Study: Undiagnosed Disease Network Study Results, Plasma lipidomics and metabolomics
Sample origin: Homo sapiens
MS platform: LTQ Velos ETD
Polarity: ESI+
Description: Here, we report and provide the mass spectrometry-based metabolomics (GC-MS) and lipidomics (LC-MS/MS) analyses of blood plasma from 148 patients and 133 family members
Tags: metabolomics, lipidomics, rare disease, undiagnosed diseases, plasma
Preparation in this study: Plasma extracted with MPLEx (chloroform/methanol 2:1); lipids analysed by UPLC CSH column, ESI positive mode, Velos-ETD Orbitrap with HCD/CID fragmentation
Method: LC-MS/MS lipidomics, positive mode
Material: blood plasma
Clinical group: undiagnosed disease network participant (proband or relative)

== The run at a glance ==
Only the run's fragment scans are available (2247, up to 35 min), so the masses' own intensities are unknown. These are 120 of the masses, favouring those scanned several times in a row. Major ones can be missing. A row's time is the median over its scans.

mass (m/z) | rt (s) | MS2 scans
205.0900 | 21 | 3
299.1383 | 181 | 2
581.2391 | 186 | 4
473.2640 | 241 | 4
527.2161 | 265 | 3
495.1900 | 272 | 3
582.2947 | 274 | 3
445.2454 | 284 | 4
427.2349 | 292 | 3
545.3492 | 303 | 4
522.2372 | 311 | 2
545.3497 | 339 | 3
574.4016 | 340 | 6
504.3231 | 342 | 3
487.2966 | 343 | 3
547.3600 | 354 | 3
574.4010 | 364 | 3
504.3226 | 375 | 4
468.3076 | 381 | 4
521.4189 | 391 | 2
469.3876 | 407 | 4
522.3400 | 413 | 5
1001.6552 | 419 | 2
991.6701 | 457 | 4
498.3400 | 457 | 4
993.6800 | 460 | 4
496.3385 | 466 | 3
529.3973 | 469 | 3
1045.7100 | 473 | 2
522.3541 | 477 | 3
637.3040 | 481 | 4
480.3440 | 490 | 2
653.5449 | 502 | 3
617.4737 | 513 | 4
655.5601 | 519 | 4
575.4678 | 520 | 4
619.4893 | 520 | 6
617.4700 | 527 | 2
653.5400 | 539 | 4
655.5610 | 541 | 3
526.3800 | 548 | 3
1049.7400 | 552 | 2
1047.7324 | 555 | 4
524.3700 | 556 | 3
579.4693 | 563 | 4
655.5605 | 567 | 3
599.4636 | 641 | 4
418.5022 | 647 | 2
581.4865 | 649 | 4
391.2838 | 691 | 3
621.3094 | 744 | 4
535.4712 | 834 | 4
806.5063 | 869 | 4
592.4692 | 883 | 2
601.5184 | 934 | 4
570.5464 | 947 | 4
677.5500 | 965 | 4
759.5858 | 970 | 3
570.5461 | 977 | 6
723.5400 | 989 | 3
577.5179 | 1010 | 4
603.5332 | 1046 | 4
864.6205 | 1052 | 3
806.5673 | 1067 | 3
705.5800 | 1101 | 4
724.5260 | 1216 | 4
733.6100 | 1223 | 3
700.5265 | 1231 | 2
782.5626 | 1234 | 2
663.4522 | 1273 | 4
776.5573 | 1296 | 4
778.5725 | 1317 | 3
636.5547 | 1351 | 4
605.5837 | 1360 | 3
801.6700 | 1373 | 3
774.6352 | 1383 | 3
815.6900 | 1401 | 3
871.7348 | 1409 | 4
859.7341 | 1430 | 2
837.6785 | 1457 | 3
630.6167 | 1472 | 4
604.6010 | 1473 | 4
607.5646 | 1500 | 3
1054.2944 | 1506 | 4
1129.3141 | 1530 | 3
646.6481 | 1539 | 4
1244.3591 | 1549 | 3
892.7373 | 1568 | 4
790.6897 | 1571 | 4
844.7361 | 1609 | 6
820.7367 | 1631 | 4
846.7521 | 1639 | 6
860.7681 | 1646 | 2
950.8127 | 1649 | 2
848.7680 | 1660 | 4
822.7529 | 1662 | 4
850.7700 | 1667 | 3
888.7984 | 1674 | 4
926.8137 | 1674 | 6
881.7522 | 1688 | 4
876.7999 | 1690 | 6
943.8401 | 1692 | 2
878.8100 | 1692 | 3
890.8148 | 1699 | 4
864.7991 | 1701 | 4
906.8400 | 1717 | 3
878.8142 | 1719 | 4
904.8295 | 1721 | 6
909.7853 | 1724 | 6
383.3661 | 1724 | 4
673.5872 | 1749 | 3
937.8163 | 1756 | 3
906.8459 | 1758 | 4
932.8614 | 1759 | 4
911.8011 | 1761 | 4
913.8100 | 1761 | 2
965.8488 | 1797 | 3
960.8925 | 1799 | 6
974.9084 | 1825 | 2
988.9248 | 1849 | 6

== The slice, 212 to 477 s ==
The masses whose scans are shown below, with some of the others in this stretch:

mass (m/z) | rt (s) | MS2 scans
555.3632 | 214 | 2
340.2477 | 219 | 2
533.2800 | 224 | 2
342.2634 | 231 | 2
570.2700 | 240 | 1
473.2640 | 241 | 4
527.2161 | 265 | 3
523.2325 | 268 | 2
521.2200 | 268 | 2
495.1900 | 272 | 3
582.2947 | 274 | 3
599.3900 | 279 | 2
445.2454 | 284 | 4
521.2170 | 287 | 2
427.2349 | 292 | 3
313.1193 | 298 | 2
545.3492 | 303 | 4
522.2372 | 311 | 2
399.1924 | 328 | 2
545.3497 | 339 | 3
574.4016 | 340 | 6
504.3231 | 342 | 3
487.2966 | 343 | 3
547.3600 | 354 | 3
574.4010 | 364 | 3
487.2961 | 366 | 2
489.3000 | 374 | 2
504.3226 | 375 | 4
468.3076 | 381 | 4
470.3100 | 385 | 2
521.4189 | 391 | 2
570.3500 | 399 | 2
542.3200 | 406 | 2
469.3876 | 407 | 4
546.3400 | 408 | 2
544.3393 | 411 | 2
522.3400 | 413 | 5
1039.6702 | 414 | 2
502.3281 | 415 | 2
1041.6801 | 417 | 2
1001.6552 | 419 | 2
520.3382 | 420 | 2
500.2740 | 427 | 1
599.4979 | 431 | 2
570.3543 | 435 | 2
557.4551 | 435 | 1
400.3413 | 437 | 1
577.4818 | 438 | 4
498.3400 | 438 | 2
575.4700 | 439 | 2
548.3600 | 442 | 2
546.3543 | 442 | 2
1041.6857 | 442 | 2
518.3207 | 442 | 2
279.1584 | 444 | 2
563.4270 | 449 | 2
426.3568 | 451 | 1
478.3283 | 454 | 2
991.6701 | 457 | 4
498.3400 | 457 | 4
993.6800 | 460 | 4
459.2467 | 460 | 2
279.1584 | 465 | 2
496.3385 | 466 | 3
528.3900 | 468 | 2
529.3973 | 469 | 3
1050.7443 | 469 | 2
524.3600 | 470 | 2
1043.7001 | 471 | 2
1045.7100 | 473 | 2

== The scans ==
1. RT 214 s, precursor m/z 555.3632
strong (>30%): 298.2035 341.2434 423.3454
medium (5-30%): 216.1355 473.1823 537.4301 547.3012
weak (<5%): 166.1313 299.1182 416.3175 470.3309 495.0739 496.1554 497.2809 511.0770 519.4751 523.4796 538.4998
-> Formula candidates: C29H51N2O8+, score 0.16. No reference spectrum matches.

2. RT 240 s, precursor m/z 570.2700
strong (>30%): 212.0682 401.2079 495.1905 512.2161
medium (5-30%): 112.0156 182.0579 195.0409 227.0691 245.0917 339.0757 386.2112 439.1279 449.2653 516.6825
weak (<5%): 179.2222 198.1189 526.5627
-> Best ion formula, uncertain: C32H36N5O5+. Estimated probability 0.71.
Peak formulas, by exact mass: m/z 512.2161 C30H30N3O5+; m/z 495.1905 C30H27N2O5+; m/z 439.1279 C26H19N2O5+; m/z 401.2079 C22H29N2O5+; m/z 386.2112 C26H28NO2+; m/z 339.0757 C21H11N2O3+; m/z 245.0917 C13H13N2O3+; m/z 112.0156 C5H4O3+•

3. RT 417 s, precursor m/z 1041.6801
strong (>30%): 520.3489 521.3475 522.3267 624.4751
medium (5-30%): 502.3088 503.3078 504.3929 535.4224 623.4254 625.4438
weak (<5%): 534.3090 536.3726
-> Best ion formula, uncertain: C52H101N2O14P2+. The selected precursor is its M+2 isotope peak.

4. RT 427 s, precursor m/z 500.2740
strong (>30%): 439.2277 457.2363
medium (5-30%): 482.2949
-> Composition C23H44NNaO7P+; not identified further. This scan alone may not settle the call. Some main peaks are unassigned, so the spectrum may be mixed.

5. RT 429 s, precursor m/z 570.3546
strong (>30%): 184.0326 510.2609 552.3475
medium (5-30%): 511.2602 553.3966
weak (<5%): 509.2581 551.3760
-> Composition C30H53NO7P+; not identified further. This scan alone may not settle the call.

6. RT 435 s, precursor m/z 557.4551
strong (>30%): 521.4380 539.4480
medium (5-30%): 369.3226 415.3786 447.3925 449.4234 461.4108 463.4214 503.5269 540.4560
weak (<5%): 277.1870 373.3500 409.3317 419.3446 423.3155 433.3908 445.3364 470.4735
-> Best ion formula, uncertain: C36H61O4+.

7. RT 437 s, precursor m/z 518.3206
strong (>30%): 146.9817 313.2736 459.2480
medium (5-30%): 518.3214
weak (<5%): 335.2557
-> A weak lead: LPC 16:0, C24H50NO7P, [M+Na]+. Estimated probability 0.64.
Peak formulas, by exact mass: m/z 518.3214 precursor; m/z 459.2480 C21H41NaO7P+; m/z 313.2736 C19H37O3+; m/z 146.9817 C2H5NaO4P+

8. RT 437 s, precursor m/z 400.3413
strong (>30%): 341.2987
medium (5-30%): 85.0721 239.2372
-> Composition C23H46NO4+; not identified further. This scan alone may not settle the call. Some main peaks are unassigned, so the spectrum may be mixed.

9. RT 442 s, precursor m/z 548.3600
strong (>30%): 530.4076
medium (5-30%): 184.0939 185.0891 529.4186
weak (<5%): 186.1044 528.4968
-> Best ion formula, uncertain: C28H53NO7P+. The selected precursor is its M+2 isotope peak.

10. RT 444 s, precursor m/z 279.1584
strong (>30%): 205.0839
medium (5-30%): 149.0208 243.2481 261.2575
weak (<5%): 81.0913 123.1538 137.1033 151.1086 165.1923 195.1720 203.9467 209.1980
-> Ion C16H23O4+, likely [M+H]+ of C16H22O4; structure open.

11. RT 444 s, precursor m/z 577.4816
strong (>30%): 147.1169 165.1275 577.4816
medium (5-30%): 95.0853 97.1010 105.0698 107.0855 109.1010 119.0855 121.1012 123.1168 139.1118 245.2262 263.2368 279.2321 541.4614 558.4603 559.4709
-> Composition C36H65O5+; not identified further. This scan alone may not settle the call. Estimated probability 0.96.
Peak formulas, by exact mass: m/z 577.4816 precursor; m/z 559.4709 C36H63O4+; m/z 541.4614 C36H61O3+; m/z 279.2321 C18H31O2+; m/z 263.2368 C18H31O+; m/z 245.2262 C18H29+; m/z 165.1275 C11H17O+; m/z 147.1169 C11H15+; m/z 139.1118 C9H15O+; m/z 123.1168 C9H15+; m/z 121.1012 C9H13+; m/z 119.0855 C9H11+; m/z 109.1010 C8H13+; m/z 107.0855 C8H11+; m/z 105.0698 C8H9+; m/z 97.1010 C7H13+; m/z 95.0853 C7H11+

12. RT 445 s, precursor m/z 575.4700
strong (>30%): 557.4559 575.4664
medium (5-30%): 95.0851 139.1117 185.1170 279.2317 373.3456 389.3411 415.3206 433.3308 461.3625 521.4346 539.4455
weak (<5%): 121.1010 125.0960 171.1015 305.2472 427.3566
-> By mass alone: 171.1015 C9H15O3+, 139.1117 C9H15O+, 125.0960 C8H13O+, 121.1010 C9H13+, 95.0851 C7H11+. Formula: undetermined. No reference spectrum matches.

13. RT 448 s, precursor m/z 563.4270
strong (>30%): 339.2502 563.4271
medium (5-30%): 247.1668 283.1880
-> Best ion formula, uncertain: C32H60NaO6+. Estimated probability 0.67.
Peak formulas, by exact mass: m/z 563.4271 precursor; m/z 339.2502 C18H36NaO4+; m/z 283.1880 C14H28NaO4+; m/z 247.1668 C14H24NaO2+

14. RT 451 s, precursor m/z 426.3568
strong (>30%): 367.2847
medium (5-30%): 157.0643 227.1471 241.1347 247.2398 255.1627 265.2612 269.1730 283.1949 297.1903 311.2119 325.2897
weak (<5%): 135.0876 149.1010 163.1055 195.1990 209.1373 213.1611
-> Best ion formula, uncertain: C25H48NO4+.

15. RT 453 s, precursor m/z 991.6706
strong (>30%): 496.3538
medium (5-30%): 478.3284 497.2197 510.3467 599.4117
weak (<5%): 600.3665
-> Composition C48H101N2O14P2+; not identified further. This scan alone may not settle the call. Estimated probability 0.95.
Peak formulas, by exact mass: m/z 599.4117 C28H59N2O11+; m/z 510.3467 C25H54NO5P2+; m/z 496.3538 C28H51NO4P+; m/z 478.3284 C24H49NO6P+

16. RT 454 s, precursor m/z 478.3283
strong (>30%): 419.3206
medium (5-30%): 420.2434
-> Best ion formula, uncertain: C24H49NO6P+.

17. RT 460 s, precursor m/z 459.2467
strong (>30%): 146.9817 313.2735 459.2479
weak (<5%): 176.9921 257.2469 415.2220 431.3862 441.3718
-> Tentatively C=COP(=O)(O)OCC(O)COC(=O)CCCCCCCCCCCCCCC or a related isomer (C21H41O7P, [M+Na]+). Estimated probability 0.51. Likely class: Glycerophospholipids.
Structure candidates for C21H41O7P [M+Na]+, most likely first: C=COP(=O)(O)OCC(O)COC(=O)CCCCCCCCCCCCCCC (0.25); CCCCCCCCCCCCCCCC(=O)OCC(O)COP1(=O)OCCO1 (in silico) (0.10); something else (0.65)
Peak formulas, by exact mass: m/z 459.2479 precursor; m/z 415.2220 C19H37NaO6P+; m/z 313.2735 C19H37O3+; m/z 146.9817 C2H5NaO4P+

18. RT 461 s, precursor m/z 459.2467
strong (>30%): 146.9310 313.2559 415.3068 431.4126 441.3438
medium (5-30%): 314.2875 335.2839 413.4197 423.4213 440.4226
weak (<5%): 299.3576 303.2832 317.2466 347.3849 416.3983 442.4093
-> Best ion formula, uncertain: C21H41NaO7P+. This scan alone may not settle the call.

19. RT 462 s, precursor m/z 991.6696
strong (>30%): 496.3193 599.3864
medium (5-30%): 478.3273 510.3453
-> Composition C48H101N2O14P2+; not identified further. This scan alone may not settle the call. Estimated probability 0.97.
Peak formulas, by exact mass: m/z 510.3453 C25H54NO5P2+; m/z 478.3273 C24H49NO6P+

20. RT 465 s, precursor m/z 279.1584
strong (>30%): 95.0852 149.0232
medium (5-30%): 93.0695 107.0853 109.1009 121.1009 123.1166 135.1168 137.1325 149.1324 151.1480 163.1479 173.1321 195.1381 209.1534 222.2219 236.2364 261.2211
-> Ion C16H23O4+, likely [M+H]+ of C16H22O4; structure open. Estimated probability 0.97. Likely class: Benzene and substituted derivatives.
Peak formulas, by exact mass: m/z 209.1534 C13H21O2+; m/z 195.1381 C12H19O2+; m/z 173.1321 C13H17+; m/z 163.1479 C12H19+; m/z 151.1480 C11H19+; m/z 149.1324 C11H17+; m/z 149.0232 C8H5O3+; m/z 137.1325 C10H17+; m/z 135.1168 C10H15+; m/z 123.1166 C9H15+; m/z 121.1009 C9H13+; m/z 109.1009 C8H13+; m/z 107.0853 C8H11+; m/z 95.0852 C7H11+; m/z 93.0695 C7H9+

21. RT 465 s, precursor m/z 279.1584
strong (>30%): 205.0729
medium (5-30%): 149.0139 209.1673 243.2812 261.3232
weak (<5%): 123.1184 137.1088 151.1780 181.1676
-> Composition C16H23O4+; not identified further. This scan alone may not settle the call. Some main peaks are unassigned, so the spectrum may be mixed.

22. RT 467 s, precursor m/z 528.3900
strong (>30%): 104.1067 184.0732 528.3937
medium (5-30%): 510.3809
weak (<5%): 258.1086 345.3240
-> Precursor loses H2O to 510.3809. By mass alone: 104.1067 C5H14NO+. Formula: undetermined. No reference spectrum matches.

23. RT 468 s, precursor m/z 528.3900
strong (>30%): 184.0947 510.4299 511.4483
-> Best ion formula, uncertain: C29H54NO7+. This scan alone may not settle the call. Some main peaks are unassigned, so the spectrum may be mixed.

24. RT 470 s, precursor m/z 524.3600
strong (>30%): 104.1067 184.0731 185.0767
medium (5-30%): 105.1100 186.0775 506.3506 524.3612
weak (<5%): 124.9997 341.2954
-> Composition C26H53NO7P+; not identified further. Estimated probability 0.91. Likely class: Glycerophospholipids. The selected precursor is its M+2 isotope peak.

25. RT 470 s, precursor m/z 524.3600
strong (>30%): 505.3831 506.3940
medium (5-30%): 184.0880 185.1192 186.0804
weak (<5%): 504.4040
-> Best ion formula, uncertain: C26H53NO7P+. The selected precursor is its M+2 isotope peak.

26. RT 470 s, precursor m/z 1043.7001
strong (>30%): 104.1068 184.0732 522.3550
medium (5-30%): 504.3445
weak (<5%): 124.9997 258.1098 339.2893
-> Composition C52H105N2O14P2+; not identified further. Estimated probability 0.99. Likely class: Glycerophospholipids.
Peak formulas, by exact mass: m/z 504.3445 C26H51NO6P+; m/z 184.0732 C5H15NO4P+; m/z 104.1068 C5H14NO+

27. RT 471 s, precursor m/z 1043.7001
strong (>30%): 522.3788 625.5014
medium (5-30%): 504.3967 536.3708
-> Composition C52H105N2O14P2+; not identified further. This scan alone may not settle the call. Some main peaks are unassigned, so the spectrum may be mixed.

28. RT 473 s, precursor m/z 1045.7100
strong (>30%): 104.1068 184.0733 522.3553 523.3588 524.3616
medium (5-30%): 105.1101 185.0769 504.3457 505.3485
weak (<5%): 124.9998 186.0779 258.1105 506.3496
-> Composition C52H105N2O14P2+; not identified further. The selected precursor is its M+2 isotope peak. Estimated probability 0.92.

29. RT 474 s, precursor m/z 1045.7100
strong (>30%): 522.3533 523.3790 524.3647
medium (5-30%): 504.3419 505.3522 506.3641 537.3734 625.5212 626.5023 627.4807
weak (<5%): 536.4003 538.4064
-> Best ion formula, uncertain: C52H105N2O14P2+. The selected precursor is its M+2 isotope peak.

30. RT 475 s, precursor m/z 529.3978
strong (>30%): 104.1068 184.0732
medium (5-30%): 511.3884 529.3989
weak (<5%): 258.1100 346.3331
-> Precursor loses H2O to 511.3884. Formula candidates: C32H53N2O4+, score 0.79; C25H58N2O7P+, score 0.19. Top candidate: [M+H]+ of C32H52N2O4. If C32H53N2O4+: peaks explained: 511.3884 C32H51N2O3+, 104.1068 C5H14NO+. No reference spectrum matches.

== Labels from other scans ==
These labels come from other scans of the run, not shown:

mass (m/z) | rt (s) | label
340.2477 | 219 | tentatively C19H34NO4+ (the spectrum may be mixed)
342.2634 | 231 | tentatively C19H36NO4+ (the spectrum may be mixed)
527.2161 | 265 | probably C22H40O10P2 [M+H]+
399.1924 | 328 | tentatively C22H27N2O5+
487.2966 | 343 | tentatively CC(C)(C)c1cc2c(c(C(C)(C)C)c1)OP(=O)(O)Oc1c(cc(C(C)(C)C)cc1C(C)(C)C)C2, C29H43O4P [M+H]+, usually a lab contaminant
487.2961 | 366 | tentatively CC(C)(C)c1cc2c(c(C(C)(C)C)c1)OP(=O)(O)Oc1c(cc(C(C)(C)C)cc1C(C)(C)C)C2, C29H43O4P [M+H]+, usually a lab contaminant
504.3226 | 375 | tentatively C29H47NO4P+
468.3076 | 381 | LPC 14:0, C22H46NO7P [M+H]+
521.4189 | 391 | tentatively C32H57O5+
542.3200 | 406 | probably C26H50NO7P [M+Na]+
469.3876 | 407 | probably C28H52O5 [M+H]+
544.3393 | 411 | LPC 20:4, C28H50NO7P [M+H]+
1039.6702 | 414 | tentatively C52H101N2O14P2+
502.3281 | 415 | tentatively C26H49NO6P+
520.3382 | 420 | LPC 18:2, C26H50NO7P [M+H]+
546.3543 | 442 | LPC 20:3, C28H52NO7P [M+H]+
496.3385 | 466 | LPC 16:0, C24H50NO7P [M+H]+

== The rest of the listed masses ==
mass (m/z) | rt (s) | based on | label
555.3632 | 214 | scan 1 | not assigned
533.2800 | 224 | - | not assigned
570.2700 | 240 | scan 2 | tentatively C32H36N5O5+
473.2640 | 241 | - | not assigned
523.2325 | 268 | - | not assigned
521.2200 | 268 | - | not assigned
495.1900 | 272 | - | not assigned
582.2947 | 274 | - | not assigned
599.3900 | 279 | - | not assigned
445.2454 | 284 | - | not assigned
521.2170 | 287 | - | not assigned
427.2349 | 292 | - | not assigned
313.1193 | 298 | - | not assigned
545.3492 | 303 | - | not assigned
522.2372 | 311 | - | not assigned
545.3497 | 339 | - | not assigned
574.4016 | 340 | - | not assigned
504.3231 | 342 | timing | probably [M+NH4]+ of the molecule that gives 487.2966 (C29H43O4P), usually a lab contaminant
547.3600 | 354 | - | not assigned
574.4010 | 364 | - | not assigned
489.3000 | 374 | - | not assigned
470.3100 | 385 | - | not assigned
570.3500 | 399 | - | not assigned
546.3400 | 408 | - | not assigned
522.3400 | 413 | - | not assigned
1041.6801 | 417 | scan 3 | perhaps an isotope peak of C52H101N2O14P2+
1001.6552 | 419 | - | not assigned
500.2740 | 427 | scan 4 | probably C23H44NNaO7P+ (the spectrum may be mixed)
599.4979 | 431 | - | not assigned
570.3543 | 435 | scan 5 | probably C30H53NO7P+
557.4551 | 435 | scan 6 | tentatively C36H61O4+
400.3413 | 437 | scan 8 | probably C23H46NO4+ (the spectrum may be mixed)
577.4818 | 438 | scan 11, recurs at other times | probably C36H65O5+ (perhaps background, or a peak's tail)
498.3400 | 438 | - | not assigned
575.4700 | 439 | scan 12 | not assigned
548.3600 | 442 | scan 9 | perhaps an isotope peak of C28H53NO7P+
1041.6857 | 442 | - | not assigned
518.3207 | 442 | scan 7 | tentatively LPC 16:0, C24H50NO7P [M+Na]+
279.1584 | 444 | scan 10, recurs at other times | probably C16H22O4 [M+H]+ (perhaps background, or a peak's tail)
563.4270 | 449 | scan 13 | tentatively C32H60NaO6+
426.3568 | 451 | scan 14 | tentatively C25H48NO4+
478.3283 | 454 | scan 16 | tentatively C24H49NO6P+
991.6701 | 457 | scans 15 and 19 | probably C48H101N2O14P2+
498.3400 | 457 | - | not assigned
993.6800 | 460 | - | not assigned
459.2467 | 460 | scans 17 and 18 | tentatively C=COP(=O)(O)OCC(O)COC(=O)CCCCCCCCCCCCCCC or an isomer, C21H41O7P [M+Na]+
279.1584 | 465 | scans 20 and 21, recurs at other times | probably C16H22O4 [M+H]+ (perhaps background, or a peak's tail)
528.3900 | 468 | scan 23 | tentatively C29H54NO7+ (the spectrum may be mixed)
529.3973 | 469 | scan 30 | not assigned
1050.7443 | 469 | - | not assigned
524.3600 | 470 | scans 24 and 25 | perhaps an isotope peak of C26H53NO7P+
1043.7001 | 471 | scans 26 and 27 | C52H105N2O14P2+
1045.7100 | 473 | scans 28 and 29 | perhaps an isotope peak of C52H105N2O14P2+

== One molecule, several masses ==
- At 343 s, 2 masses probably come from one molecule, tentatively CC(C)(C)c1cc2c(c(C(C)(C)C)c1)OP(=O)(O)Oc1c(cc(C(C)(C)C)cc1C(C)(C)C)C2 (C29H43O4P), usually a lab contaminant: 487.2966 [M+H]+ and 504.3231 [M+NH4]+.